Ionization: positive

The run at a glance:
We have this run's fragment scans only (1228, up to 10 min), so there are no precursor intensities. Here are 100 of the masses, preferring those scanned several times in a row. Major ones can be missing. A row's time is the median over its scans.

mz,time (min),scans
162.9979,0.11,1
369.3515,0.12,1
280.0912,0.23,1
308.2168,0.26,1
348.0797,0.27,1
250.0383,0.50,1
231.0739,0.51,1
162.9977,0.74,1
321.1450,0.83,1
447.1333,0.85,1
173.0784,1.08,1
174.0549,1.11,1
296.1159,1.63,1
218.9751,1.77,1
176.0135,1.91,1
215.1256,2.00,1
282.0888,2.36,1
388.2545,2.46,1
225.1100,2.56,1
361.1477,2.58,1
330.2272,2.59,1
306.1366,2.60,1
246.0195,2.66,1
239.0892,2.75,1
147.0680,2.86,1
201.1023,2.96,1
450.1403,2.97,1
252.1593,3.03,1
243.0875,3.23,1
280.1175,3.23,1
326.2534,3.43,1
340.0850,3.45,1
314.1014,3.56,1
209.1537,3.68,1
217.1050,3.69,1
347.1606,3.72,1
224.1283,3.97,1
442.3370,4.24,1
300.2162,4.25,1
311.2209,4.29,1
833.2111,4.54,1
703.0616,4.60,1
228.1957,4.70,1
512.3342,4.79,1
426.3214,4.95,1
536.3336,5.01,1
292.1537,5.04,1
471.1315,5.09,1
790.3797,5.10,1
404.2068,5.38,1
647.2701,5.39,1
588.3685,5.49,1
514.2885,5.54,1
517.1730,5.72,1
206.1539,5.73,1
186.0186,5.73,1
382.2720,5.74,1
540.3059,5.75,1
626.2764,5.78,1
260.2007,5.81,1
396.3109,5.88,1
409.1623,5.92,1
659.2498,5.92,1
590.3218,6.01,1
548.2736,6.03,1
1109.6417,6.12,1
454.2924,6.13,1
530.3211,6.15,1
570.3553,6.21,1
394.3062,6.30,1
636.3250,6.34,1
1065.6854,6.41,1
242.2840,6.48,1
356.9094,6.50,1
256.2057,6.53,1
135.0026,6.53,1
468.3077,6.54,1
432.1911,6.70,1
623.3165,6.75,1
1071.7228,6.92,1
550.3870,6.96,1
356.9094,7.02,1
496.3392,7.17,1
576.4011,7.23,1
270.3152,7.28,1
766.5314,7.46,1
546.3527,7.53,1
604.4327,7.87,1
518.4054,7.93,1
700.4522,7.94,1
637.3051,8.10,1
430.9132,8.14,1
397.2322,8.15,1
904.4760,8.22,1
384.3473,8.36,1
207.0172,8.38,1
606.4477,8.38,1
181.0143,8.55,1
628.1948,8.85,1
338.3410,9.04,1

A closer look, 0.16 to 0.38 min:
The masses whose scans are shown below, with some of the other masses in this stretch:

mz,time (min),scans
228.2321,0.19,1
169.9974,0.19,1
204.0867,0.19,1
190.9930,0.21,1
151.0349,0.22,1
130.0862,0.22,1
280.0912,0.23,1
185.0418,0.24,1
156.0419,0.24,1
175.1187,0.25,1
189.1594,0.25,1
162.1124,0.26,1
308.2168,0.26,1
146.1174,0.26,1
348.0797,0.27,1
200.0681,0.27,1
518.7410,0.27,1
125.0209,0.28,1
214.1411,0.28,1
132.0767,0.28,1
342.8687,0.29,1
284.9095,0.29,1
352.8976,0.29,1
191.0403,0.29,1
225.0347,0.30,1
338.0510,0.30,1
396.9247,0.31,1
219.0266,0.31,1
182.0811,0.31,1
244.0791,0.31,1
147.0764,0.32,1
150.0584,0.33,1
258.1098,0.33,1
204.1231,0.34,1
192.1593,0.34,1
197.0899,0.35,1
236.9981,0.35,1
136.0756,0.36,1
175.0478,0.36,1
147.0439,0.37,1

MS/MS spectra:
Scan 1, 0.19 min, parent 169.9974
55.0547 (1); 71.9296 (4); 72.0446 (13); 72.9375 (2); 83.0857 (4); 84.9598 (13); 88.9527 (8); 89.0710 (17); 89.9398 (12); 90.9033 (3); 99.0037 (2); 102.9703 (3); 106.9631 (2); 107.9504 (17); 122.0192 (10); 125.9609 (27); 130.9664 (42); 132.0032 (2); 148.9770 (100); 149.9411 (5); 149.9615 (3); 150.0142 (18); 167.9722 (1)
Reads as inorganic or metal-containing ion.

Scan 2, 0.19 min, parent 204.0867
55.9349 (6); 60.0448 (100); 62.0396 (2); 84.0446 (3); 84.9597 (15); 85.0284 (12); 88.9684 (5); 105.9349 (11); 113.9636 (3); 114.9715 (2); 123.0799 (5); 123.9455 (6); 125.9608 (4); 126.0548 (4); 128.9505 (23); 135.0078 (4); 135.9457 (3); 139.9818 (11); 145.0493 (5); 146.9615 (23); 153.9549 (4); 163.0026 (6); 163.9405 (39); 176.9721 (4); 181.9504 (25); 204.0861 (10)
Ion formula C8H14NO5+; adduct and structure open. A better scan would help confirm this. Much of the strong signal is not assigned to this ion.

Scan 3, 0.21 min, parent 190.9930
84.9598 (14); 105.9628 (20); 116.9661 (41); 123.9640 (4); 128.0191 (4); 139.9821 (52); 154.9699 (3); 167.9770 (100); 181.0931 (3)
Reads as inorganic or metal-containing ion.

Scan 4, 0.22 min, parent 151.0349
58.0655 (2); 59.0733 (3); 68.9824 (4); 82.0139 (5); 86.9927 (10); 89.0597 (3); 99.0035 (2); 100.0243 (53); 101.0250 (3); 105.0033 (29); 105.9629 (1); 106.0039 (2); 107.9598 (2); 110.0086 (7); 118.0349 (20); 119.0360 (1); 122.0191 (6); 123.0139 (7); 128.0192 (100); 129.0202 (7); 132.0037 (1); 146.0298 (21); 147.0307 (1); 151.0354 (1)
Likely magnesium adduct ion: MgC5H7N2O2+.

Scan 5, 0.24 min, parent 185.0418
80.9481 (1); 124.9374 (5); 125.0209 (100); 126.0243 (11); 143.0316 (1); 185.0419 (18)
C6H10NaO5+; most likely C6H10O5 as [M+Na]+. No structure assigned.
Candidates for C6H10O5 [M+Na]+, with the chance of each:
- Meglutol, CC(O)(CC(=O)O)CC(=O)O 0.18
- (1-acetyloxy-1-hydroxyethyl) acetate, CC(=O)OC(C)(O)OC(C)=O 0.10
- not listed 0.72
Annotated peaks:
- 185.0419: C6H10NaO5+ precursor
- 125.0209: C4H6NaO3+ (loss of C2H4O2)

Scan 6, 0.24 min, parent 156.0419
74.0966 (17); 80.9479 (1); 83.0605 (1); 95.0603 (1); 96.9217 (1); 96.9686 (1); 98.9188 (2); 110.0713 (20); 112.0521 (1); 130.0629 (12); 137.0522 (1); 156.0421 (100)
Reads as inorganic or metal-containing ion. A better scan would help confirm this.

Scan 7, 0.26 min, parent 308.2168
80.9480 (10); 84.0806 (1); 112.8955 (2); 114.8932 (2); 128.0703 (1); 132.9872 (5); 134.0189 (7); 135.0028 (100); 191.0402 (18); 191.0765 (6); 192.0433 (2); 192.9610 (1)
Tentative composition C13H30N3O5+. A better scan would help confirm this.
Annotated peaks:
- 135.0028: C2H3N2O5+

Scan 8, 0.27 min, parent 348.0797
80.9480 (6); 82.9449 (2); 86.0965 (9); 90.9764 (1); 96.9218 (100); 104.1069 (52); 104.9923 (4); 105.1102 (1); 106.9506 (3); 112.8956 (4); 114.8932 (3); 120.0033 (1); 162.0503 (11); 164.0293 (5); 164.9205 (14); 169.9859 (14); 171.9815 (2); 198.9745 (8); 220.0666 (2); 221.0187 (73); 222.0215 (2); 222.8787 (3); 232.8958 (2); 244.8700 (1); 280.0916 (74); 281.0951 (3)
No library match. Formula: undetermined. By mass alone: 104.1069 C5H14NO+, 86.0965 C5H12N+. Commonly read as 104.1069 (choline), though other structures fit.

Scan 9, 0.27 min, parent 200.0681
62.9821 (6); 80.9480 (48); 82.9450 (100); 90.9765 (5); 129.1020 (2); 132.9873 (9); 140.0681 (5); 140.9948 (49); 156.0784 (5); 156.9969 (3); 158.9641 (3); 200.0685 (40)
Ion formula C7H15KNO3+; adduct and structure open. This ion alone may not settle the call. Much of the strong signal is not assigned to this ion.

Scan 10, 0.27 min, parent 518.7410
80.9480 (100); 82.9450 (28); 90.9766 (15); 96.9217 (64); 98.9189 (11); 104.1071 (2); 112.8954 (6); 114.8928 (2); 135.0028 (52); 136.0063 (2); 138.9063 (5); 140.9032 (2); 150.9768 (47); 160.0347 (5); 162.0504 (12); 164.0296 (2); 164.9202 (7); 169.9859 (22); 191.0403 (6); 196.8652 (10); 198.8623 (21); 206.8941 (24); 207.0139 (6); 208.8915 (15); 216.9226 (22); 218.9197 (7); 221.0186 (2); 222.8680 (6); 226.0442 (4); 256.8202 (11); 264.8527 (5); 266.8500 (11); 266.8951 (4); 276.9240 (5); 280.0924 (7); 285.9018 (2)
Reads as inorganic or metal-containing ion.

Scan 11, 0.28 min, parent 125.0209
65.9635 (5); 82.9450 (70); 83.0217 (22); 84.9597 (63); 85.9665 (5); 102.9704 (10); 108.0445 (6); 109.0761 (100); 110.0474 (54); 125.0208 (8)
Tentative composition C4H6NaO3+. Possibly formed in the source. Much of the strong signal is not assigned to this ion.

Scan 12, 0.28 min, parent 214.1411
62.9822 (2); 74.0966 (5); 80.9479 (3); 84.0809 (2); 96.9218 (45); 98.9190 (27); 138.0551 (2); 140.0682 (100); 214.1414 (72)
Tentatively Triisopropanolamine, CC(O)CN(CC(C)O)CC(C)O (C9H21NO3, [M+Na]+). This ion alone may not settle the call.
Annotated peaks:
- 214.1414: C9H21NNaO3+ precursor
- 140.0682: C5H11NNaO2+ (loss of C4H10O)
- 74.0966: C4H12N+

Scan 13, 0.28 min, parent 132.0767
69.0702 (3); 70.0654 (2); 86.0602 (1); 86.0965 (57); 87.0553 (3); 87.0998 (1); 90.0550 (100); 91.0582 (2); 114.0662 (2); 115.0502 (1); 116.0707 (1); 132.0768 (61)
Likely Creatine, CN(CC(=O)O)C(=N)N (C4H9N3O2, [M+H]+). Class: Carboxylic acids and derivatives.
Candidates for C4H9N3O2 [M+H]+, with the chance of each:
- Creatine, CN(CC(=O)O)C(=N)N 0.89
- not listed 0.11
Annotated peaks:
- 132.0768: C4H10N3O2+ precursor
- 90.0550: C3H8NO2+ (loss of CH2N2)

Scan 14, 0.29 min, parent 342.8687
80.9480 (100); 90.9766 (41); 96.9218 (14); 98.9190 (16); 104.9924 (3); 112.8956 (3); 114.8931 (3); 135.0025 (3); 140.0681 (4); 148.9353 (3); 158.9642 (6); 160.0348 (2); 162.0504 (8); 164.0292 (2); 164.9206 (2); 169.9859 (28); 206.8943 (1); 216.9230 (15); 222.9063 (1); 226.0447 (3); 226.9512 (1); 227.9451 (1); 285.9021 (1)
Reads as inorganic or metal-containing ion.

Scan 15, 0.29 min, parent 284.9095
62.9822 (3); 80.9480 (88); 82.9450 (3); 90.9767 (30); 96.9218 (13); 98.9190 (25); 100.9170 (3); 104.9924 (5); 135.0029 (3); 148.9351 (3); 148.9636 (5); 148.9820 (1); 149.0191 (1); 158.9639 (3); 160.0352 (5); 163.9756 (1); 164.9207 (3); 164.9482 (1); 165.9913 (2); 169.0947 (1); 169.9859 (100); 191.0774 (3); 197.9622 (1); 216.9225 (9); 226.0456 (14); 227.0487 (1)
Reads as inorganic or metal-containing ion.

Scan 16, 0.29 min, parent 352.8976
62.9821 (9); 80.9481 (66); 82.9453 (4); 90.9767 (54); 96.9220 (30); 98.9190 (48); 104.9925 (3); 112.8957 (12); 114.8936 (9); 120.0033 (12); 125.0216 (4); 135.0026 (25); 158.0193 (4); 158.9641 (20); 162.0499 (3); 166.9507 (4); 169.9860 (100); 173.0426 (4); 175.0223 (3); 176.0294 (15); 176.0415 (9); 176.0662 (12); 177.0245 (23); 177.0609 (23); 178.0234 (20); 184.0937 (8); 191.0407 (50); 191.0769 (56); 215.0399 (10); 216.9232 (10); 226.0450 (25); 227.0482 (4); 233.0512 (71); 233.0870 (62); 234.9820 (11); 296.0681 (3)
Reads as inorganic or metal-containing ion. A better scan would help confirm this.

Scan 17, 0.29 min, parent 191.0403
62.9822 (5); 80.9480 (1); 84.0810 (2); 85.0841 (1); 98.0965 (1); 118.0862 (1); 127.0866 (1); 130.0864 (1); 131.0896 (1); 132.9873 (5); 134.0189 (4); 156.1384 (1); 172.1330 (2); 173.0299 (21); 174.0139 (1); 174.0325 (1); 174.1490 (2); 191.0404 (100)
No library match. Formula: undetermined. Precursor loses H2O to 173.0299.

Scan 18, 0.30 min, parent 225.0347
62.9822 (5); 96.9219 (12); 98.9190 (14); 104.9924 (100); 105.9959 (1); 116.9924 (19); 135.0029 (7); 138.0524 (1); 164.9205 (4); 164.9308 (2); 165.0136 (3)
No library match. Ranked ion formulas (unconfirmed): C7H14O4PS+ 0.09.

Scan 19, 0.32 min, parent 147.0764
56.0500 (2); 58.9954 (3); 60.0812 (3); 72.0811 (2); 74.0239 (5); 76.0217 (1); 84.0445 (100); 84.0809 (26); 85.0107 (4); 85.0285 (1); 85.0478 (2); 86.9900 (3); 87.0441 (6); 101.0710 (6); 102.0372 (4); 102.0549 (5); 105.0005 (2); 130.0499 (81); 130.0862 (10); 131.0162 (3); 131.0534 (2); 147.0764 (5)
[M+H]+, C5H10N2O3, N=C(O)CCC(N)C(=O)O, Glutamine [level 2]. Class: Organic acids and derivatives > Carboxylic acids and derivatives.
Annotated peaks:
- 147.0764: C5H11N2O3+ precursor
- 130.0499: C5H8NO3+ (loss of NH3)
- 102.0549: C4H8NO2+ (loss of CH3NO)
- 101.0710: C4H9N2O+ (loss of CH2O2)
- 85.0285: C4H5O2+ (loss of CH6N2O)
- 84.0445: C4H6NO+ (loss of CH5NO2)
- 56.0500: C3H6N+ (loss of C2H5NO3)

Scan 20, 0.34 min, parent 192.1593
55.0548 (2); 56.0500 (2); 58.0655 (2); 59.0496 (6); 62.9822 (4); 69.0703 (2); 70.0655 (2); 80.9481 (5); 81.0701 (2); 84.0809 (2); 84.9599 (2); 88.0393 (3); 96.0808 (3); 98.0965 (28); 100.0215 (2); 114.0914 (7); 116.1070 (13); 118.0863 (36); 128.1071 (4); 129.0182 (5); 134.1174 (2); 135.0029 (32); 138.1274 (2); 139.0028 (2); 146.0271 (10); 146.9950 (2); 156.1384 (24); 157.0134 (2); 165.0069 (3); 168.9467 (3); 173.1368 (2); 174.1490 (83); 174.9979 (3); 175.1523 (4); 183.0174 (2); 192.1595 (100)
Comes out with scan 12, and together they fit one molecule, C9H21NO3, as [M+Na]+ there and [M+H]+ here. Tentatively Triisopropanolamine, CC(O)CN(CC(C)O)CC(C)O (C9H21NO3, [M+H]+).
Candidates for C9H21NO3 [M+H]+, with the chance of each:
- Triisopropanolamine, CC(O)CN(CC(C)O)CC(C)O 0.58
- not listed 0.42
Annotated peaks:
- 192.1595: C9H22NO3+ precursor
- 174.1490: C9H20NO2+ (loss of H2O)
- 156.1384: C9H18NO+ (loss of 2 H2O)
- 128.1071: C7H14NO+
- 118.0863: C5H12NO2+ (loss of C4H10O)
- 116.1070: C6H14NO+ (loss of C3H8O2)
- 114.0914: C6H12NO+
- 98.0965: C6H12N+
- 59.0496: C3H7O+

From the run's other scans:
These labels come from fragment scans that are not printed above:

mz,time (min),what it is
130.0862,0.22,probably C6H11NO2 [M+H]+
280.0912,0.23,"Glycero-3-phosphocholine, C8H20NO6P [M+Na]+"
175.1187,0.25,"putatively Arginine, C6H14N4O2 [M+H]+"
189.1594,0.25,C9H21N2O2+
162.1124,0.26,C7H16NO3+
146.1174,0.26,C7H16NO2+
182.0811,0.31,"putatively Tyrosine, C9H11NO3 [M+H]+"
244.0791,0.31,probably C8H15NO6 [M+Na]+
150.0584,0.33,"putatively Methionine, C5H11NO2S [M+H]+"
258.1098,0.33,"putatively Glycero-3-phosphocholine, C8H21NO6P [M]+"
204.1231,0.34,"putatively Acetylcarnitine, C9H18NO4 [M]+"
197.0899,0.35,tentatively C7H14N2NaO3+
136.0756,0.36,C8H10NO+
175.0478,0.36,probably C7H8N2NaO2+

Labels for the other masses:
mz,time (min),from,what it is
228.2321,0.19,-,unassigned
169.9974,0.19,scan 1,probably an inorganic or metal-containing ion
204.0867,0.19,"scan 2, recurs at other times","probably C8H14NO5+ (the spectrum may be mixed) (perhaps background, or a peak's tail)"
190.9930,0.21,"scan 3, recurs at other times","probably an inorganic or metal-containing ion (perhaps background, or a peak's tail)"
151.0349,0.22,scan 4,probably a magnesium adduct ion
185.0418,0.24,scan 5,probably C6H10O5 [M+Na]+
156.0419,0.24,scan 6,probably an inorganic or metal-containing ion
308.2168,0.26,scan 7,tentatively C13H30N3O5+
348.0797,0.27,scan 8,unassigned
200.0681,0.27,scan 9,probably C7H15KNO3+ (the spectrum may be mixed)
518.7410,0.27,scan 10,probably an inorganic or metal-containing ion
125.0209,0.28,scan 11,tentatively C4H6NaO3+ (the spectrum may be mixed)
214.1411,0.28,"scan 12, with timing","probably [M+Na]+ of the molecule that gives 192.1593 (tentatively Triisopropanolamine), usually a lab contaminant"
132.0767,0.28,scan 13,"likely Creatine, C4H9N3O2 [M+H]+"
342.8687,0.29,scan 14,probably an inorganic or metal-containing ion
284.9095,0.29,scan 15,probably an inorganic or metal-containing ion
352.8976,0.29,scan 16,probably an inorganic or metal-containing ion
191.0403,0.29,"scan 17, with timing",probably [M+2Na-H]+ of the molecule that gives 147.0764 (putatively Glutamine)
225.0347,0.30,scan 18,unassigned
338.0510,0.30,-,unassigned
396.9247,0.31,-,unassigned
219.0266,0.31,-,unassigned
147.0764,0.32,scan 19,"putatively Glutamine, C5H10N2O3 [M+H]+"
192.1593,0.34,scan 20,"tentatively Triisopropanolamine, C9H21NO3 [M+H]+, usually a lab contaminant"
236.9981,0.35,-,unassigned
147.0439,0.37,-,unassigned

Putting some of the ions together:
- At 0.32 min, 2 masses probably come from one molecule, putatively Glutamine (C5H10N2O3): 147.0764 [M+H]+ and 191.0403 [M+2Na-H]+.
- At 0.34 min, 2 masses probably come from one molecule, tentatively Triisopropanolamine (C9H21NO3), usually a lab contaminant: 192.1593 [M+H]+ and 214.1411 [M+Na]+.